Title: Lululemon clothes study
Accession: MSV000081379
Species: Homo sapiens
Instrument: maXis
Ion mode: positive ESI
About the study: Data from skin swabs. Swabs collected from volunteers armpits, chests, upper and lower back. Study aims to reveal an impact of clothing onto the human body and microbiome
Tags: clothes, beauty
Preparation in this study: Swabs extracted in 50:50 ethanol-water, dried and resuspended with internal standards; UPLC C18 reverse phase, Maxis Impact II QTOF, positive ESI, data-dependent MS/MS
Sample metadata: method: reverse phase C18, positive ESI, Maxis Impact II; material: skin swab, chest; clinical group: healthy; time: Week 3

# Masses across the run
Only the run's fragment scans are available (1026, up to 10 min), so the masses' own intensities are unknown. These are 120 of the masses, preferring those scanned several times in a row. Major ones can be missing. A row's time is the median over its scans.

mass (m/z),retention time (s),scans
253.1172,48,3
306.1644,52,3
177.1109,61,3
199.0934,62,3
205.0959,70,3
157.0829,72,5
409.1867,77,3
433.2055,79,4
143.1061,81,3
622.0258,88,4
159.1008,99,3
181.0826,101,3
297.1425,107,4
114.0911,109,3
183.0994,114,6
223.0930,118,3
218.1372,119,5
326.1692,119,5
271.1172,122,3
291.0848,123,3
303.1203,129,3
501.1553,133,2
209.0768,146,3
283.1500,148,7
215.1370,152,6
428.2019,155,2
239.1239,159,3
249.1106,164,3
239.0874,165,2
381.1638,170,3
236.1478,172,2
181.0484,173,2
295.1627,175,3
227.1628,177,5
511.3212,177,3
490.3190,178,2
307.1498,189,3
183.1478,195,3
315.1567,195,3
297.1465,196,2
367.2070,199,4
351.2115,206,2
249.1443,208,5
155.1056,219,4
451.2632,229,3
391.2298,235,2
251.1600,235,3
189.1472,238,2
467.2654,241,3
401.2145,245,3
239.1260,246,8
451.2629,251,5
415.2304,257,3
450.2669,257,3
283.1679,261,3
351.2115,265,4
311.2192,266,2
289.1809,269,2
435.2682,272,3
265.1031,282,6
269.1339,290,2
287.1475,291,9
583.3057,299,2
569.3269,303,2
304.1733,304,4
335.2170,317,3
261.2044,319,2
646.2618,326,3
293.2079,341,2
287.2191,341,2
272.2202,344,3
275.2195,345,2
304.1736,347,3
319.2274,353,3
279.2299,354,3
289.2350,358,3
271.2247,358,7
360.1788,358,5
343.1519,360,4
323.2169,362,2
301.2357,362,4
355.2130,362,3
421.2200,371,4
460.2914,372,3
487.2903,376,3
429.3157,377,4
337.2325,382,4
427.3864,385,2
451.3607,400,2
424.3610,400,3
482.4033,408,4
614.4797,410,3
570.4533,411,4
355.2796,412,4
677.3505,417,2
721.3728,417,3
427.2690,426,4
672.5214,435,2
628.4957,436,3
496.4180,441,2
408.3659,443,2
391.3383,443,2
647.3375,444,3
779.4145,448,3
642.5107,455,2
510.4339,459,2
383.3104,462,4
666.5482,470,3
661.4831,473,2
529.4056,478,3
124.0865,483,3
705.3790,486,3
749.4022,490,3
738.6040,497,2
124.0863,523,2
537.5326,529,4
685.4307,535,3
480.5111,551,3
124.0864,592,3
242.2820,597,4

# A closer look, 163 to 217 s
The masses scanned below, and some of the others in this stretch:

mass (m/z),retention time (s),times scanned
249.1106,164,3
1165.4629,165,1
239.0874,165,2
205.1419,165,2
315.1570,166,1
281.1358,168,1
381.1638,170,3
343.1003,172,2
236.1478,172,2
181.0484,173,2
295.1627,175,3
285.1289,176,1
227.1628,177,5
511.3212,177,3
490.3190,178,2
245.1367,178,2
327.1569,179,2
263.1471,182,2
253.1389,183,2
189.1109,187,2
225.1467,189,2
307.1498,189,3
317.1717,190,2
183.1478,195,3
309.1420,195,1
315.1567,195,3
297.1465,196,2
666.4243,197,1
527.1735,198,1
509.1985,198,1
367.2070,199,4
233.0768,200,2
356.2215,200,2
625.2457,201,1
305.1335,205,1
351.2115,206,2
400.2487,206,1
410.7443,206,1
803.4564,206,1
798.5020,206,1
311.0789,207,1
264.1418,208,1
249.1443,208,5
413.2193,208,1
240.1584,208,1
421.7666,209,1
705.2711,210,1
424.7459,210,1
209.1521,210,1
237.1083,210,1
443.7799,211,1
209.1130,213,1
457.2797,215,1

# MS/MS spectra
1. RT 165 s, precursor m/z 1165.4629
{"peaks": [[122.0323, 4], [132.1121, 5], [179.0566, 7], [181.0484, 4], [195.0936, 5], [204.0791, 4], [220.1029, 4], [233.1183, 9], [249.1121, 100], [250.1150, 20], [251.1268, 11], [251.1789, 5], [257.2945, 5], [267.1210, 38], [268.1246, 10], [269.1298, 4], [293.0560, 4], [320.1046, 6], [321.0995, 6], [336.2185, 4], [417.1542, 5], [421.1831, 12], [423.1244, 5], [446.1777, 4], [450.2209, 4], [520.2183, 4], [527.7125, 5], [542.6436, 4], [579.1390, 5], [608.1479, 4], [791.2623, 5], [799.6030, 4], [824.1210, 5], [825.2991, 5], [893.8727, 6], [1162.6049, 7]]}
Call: [2M+H]+ of C28H38O13; probably Lyoniresinol 9'-glucoside, COc1cc(C2c3c(cc(OC)c(O)c3OC)CC(CO)C2COC2OC(CO)C(O)C(O)C2O)cc(OC)c1O or a near isomer. This ion alone may not settle the call.
Peak assignments: 179.0566 = C6H11O6+; 233.1183 = C14H17O3+; 249.1121 = C14H17O4+; 251.1268 = C14H19O4+; 251.1789 = C19H23+; 267.1210 = C14H19O5+; 417.1542 = C22H25O8+

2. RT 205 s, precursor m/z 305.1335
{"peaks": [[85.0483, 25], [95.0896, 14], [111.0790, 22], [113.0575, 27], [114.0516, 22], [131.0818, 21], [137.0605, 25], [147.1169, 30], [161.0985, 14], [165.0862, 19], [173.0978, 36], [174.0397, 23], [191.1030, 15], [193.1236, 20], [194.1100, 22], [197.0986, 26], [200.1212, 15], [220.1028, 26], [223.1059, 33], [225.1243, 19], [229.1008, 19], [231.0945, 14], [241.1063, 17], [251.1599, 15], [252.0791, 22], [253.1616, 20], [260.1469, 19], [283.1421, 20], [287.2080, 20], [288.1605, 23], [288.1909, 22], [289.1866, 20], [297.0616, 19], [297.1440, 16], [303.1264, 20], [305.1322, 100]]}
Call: Best ion formula, uncertain: C15H22NaO5+. This ion alone may not settle the call.

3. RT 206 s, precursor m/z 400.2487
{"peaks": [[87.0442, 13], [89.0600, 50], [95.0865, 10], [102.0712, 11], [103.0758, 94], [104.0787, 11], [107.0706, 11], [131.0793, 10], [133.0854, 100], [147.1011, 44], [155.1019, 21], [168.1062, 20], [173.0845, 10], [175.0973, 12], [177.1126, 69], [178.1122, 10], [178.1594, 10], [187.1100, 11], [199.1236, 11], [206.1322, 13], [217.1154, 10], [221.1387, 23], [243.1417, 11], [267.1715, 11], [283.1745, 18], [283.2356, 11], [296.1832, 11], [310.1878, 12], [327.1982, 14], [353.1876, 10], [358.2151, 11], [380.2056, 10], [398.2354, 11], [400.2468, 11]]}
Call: Small ions: 95.0865 C7H11+, 89.0600 C4H9O2+, 87.0442 C4H7O2+. Possible markers: 89.0600 (polyethylene glycol unit). No formula scored well. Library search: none.

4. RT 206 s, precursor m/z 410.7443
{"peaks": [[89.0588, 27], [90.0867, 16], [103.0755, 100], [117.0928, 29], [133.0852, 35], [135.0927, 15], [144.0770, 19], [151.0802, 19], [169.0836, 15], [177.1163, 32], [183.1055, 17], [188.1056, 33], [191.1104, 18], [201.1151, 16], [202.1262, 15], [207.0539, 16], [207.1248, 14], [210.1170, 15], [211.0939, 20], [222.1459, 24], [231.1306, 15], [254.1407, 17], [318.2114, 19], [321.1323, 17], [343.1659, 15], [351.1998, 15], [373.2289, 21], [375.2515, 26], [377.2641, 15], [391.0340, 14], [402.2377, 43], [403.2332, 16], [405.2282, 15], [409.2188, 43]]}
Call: Small ions: 117.0928 C6H13O2+, 89.0588 C4H9O2+. Possible markers: 89.0588 (polyethylene glycol unit). No formula scored well. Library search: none.

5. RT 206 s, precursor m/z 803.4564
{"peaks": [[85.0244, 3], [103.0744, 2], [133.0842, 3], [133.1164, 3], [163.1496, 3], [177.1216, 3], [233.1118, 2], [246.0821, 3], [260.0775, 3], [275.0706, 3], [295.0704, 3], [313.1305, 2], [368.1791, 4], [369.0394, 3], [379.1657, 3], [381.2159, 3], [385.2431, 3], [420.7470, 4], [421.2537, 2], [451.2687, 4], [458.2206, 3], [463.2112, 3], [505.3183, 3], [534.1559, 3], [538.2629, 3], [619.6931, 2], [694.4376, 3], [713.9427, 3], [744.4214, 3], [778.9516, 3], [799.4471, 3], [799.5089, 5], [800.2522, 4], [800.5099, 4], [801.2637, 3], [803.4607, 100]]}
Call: Best ion formula, uncertain: C35H72NaO18+. This ion alone may not settle the call.

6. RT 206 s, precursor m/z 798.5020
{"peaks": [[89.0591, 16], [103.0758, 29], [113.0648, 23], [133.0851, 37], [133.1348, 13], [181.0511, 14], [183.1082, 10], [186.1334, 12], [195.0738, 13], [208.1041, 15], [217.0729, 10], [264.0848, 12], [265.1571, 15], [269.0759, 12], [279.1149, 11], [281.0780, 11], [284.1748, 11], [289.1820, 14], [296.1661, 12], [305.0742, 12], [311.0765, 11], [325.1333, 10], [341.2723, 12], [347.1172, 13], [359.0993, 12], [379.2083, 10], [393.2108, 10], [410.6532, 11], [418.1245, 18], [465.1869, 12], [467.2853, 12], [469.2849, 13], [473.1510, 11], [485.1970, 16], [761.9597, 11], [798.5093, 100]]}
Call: Best ion formula, uncertain: C35H76NO18+. This scan alone may not settle the call.
Peak assignments: 89.0591 = C4H9O2+; 103.0758 = C5H11O2+; 133.0851 = C6H13O3+; 181.0511 = C9H9O4+; 264.0848 = C13H14NO5+; 265.1571 = C19H21O+; 279.1149 = C22H15+; 281.0780 = C17H13O4+; 289.1820 = C18H25O3+; 296.1661 = C19H22NO2+; 311.0765 = C14H15O8+; 347.1172 = C11H23O12+; 359.0993 = C15H19O10+; 798.5093 = C35H76NO18+ precursor

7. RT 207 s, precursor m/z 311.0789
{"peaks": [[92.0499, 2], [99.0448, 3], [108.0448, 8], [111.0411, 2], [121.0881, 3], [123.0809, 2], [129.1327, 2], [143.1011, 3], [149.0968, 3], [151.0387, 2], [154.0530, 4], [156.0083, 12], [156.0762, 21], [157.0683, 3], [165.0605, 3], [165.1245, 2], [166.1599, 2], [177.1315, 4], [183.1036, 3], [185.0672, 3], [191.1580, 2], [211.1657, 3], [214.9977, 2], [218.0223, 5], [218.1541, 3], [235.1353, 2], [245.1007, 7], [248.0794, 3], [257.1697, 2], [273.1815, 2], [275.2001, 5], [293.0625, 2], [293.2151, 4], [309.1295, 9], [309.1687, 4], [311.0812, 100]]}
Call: Tentatively Sulfadimethoxine, COc1cc(NS(=O)(=O)c2ccc(N)cc2)nc(OC)n1 (C12H14N4O4S, [M+H]+). Likely class: Benzene and substituted derivatives.
Peak assignments: 92.0499 = C6H6N+; 99.0448 = C5H7O2+; 108.0448 = C6H6NO+; 123.0809 = C8H11O+; 149.0968 = C10H13O+; 151.0387 = C8H7O3+; 156.0762 = C6H10N3O2+; 157.0683 = C8H13OS+; 183.1036 = C10H15O3+; 185.0672 = C6H9N4O3+; 245.1007 = C12H13N4O2+ (H2O2S lost); 311.0812 = C12H15N4O4S+ precursor
Possible structures for C12H14N4O4S [M+H]+ (probability): Sulfadimethoxine, COc1cc(NS(=O)(=O)c2ccc(N)cc2)nc(OC)n1 (58%); Sulfadoxine, COc1ncnc(NS(=O)(=O)c2ccc(N)cc2)c1OC (9%); sulphamoprine, COc1cc(OC)nc(NS(=O)(=O)c2ccc(N)cc2)n1 (8%); other (25%)

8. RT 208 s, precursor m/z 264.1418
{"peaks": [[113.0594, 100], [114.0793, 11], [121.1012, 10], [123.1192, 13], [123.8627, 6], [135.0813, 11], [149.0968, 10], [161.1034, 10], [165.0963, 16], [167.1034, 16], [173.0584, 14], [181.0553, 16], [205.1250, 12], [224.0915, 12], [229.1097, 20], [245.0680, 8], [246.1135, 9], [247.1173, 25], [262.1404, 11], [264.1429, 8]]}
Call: Precursor loses NH3 to 247.1173. Ranked ion formulas (unconfirmed): C11H22NO6+ 0.28. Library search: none.

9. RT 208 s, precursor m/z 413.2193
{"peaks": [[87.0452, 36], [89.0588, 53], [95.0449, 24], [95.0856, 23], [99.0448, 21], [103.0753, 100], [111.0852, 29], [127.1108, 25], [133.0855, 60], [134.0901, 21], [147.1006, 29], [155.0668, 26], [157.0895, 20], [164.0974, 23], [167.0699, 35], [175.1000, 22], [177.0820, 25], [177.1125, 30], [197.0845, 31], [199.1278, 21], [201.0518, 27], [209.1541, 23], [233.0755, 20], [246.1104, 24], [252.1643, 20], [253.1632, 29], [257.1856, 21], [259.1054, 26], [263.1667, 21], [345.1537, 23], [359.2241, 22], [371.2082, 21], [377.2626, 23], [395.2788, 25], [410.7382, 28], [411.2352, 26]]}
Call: Precursor loses C2H2O to 371.2082. Small ions: 89.0588 C4H9O2+, 87.0452 C4H7O2+. Possible markers: 89.0588 (polyethylene glycol unit). No formula scored well. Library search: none.

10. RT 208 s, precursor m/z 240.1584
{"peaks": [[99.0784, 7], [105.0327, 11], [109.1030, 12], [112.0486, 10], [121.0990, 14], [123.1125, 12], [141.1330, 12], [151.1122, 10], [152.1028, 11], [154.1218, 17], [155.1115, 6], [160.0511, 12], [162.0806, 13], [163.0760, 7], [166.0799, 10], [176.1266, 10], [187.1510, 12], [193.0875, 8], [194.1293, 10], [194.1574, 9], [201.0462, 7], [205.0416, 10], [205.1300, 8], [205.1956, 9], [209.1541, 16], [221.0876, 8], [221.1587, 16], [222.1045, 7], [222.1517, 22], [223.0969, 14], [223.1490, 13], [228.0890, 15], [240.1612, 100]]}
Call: Best ion formula, uncertain: C13H22NO3+.

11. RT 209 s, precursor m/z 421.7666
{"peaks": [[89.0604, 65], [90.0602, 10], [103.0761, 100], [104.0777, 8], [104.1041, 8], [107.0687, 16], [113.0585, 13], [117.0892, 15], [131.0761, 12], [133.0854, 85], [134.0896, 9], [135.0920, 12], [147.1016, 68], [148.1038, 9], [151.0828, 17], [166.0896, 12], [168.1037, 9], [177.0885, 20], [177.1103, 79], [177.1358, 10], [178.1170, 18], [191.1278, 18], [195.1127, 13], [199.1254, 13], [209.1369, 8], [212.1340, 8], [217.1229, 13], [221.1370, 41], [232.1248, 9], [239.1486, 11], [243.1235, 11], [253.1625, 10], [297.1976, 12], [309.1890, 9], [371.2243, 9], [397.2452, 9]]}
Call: Small ions: 107.0687 C4H11O3+, 89.0604 C4H9O2+. Possible markers: 89.0604 (polyethylene glycol unit). No formula scored well. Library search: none.

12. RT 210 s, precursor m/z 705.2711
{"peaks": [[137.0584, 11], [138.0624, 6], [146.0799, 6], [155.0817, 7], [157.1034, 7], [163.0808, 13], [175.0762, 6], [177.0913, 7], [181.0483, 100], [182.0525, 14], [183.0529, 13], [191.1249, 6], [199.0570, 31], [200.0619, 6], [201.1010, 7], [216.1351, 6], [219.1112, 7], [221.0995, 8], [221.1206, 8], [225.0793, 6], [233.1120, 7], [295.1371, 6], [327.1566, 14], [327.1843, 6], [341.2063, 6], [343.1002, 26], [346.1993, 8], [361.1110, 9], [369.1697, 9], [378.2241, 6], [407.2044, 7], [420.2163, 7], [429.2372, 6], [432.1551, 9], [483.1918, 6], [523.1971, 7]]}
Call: C35H45O15+; most likely C35H44O15 as [M+H]+. No structure assigned. Likely class: Lignan glycosides. This scan alone may not settle the call.
Peak assignments: 137.0584 = C8H9O2+; 175.0762 = C11H11O2+; 177.0913 = C11H13O2+; 181.0483 = C9H9O4+; 221.0995 = C9H17O6+; 295.1371 = C12H23O8+; 327.1566 = C20H23O4+; 327.1843 = C17H27O6+; 369.1697 = C22H25O5+; 407.2044 = C22H31O7+; 483.1918 = C23H31O11+
Possible structures for C35H44O15 [M+H]+ (probability): COc1cc(CC(CO)C(CO)Cc2ccc(OC3OC(COC(=O)c4cc(OC)c(O)c(OC)c4)C(O)C(O)C3O)c(OC)c2)ccc1O (in silico) (14%); other (86%)

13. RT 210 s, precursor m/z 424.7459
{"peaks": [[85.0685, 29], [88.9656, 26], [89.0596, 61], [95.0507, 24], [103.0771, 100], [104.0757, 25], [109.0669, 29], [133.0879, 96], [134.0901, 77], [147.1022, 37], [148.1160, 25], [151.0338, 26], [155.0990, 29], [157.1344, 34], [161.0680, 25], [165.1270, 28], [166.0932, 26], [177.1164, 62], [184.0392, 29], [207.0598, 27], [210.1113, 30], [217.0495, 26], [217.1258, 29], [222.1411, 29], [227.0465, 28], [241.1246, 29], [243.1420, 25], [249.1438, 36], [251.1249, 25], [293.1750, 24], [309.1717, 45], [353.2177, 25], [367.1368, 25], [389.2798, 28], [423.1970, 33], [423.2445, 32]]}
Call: Small ions: 103.0771 C5H11O2+, 89.0596 C4H9O2+. Possible markers: 89.0596 (polyethylene glycol unit). No formula scored well. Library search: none.

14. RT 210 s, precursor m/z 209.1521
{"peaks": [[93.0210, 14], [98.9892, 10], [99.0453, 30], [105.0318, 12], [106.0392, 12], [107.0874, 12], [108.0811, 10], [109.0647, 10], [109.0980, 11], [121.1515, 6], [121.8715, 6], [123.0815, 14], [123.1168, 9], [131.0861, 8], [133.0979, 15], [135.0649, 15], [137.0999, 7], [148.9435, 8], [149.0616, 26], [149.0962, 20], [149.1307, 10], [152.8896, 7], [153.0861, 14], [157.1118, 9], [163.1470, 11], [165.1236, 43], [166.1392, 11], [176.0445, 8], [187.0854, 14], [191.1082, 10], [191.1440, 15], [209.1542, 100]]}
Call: Best ion formula, uncertain: C13H21O2+.

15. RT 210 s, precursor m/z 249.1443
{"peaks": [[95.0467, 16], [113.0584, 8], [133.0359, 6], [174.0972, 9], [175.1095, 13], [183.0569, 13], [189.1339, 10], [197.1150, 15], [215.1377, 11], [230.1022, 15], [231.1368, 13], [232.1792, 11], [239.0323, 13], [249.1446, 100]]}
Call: Best ion formula, uncertain: C13H22NaO3+. This ion alone may not settle the call.

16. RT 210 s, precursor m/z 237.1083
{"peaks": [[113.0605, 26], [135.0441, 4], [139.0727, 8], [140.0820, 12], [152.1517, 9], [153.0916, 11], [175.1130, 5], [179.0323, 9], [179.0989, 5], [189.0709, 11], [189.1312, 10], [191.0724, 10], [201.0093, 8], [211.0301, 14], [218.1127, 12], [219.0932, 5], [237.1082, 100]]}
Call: Best ion formula, uncertain: C11H18NaO4+. This ion alone may not settle the call.

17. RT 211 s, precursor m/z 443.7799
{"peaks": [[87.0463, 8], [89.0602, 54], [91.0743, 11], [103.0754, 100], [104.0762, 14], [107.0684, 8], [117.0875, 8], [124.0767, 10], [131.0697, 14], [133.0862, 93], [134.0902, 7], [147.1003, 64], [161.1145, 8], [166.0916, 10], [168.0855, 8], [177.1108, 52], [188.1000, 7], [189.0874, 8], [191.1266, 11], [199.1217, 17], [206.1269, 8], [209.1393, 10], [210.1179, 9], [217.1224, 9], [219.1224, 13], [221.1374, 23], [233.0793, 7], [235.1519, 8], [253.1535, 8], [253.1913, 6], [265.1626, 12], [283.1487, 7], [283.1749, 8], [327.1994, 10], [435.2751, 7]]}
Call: Small ions: 107.0684 C4H11O3+, 91.0743 C4H11O2+, 89.0602 C4H9O2+. Possible markers: 89.0602 (polyethylene glycol unit). No formula scored well. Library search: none.

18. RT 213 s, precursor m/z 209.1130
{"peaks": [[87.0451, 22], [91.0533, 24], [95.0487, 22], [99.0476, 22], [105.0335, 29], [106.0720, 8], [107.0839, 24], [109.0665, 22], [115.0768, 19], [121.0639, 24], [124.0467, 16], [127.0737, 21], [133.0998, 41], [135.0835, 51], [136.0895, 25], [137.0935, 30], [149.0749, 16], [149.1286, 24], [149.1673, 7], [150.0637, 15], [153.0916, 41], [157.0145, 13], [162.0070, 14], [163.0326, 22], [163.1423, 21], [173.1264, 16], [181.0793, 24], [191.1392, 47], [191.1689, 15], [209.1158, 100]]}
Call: Small ions: 87.0451 C4H7O2+. No formula scored well. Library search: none.

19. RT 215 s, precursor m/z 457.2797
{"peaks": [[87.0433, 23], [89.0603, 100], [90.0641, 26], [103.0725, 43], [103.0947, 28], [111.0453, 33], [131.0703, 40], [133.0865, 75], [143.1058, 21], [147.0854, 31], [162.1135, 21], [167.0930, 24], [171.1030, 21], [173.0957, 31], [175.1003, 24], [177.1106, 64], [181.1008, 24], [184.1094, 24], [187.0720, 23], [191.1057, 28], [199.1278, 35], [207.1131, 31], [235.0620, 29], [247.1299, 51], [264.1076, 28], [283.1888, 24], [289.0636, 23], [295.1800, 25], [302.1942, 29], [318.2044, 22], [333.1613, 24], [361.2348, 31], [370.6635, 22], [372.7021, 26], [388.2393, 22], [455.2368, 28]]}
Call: Small ions: 89.0603 C4H9O2+, 87.0433 C4H7O2+. Possible markers: 89.0603 (polyethylene glycol unit). No formula scored well. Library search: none.

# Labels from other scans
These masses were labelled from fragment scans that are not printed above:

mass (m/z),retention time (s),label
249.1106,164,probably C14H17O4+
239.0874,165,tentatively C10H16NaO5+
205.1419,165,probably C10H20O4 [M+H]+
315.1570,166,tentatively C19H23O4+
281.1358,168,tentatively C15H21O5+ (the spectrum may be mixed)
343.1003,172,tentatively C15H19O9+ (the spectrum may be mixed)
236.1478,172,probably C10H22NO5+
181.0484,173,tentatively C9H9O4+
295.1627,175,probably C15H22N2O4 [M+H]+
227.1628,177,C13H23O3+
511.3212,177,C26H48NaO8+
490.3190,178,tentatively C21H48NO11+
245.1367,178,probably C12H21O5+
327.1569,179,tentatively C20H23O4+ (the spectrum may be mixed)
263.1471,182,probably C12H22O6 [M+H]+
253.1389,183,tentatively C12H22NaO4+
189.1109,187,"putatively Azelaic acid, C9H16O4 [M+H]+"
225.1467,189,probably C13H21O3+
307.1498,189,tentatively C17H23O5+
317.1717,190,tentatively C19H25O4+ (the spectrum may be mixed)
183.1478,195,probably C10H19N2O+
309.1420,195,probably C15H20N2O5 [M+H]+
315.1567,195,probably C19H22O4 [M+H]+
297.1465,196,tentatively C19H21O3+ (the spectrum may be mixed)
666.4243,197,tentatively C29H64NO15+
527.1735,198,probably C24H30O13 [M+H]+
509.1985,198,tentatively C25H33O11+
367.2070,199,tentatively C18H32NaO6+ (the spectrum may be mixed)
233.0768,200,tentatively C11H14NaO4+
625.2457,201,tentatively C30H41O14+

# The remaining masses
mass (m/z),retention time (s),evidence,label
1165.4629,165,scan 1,"likely Lyoniresinol 9'-glucoside or an isomer, C28H38O13 [2M+H]+"
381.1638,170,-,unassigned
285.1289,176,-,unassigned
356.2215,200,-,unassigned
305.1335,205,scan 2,tentatively C15H22NaO5+
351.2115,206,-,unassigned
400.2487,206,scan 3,unassigned
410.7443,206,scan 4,unassigned
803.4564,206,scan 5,tentatively C35H72NaO18+
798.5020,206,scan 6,tentatively C35H76NO18+
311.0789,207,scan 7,"tentatively Sulfadimethoxine, C12H14N4O4S [M+H]+, often an added standard"
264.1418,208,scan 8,unassigned
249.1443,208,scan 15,tentatively C13H22NaO3+
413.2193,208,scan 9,unassigned
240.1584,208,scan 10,tentatively C13H22NO3+
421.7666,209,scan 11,unassigned
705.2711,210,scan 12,probably C35H44O15 [M+H]+
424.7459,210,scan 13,unassigned
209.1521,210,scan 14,tentatively C13H21O2+
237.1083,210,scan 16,tentatively C11H18NaO4+
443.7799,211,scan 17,unassigned
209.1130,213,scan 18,unassigned
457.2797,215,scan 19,unassigned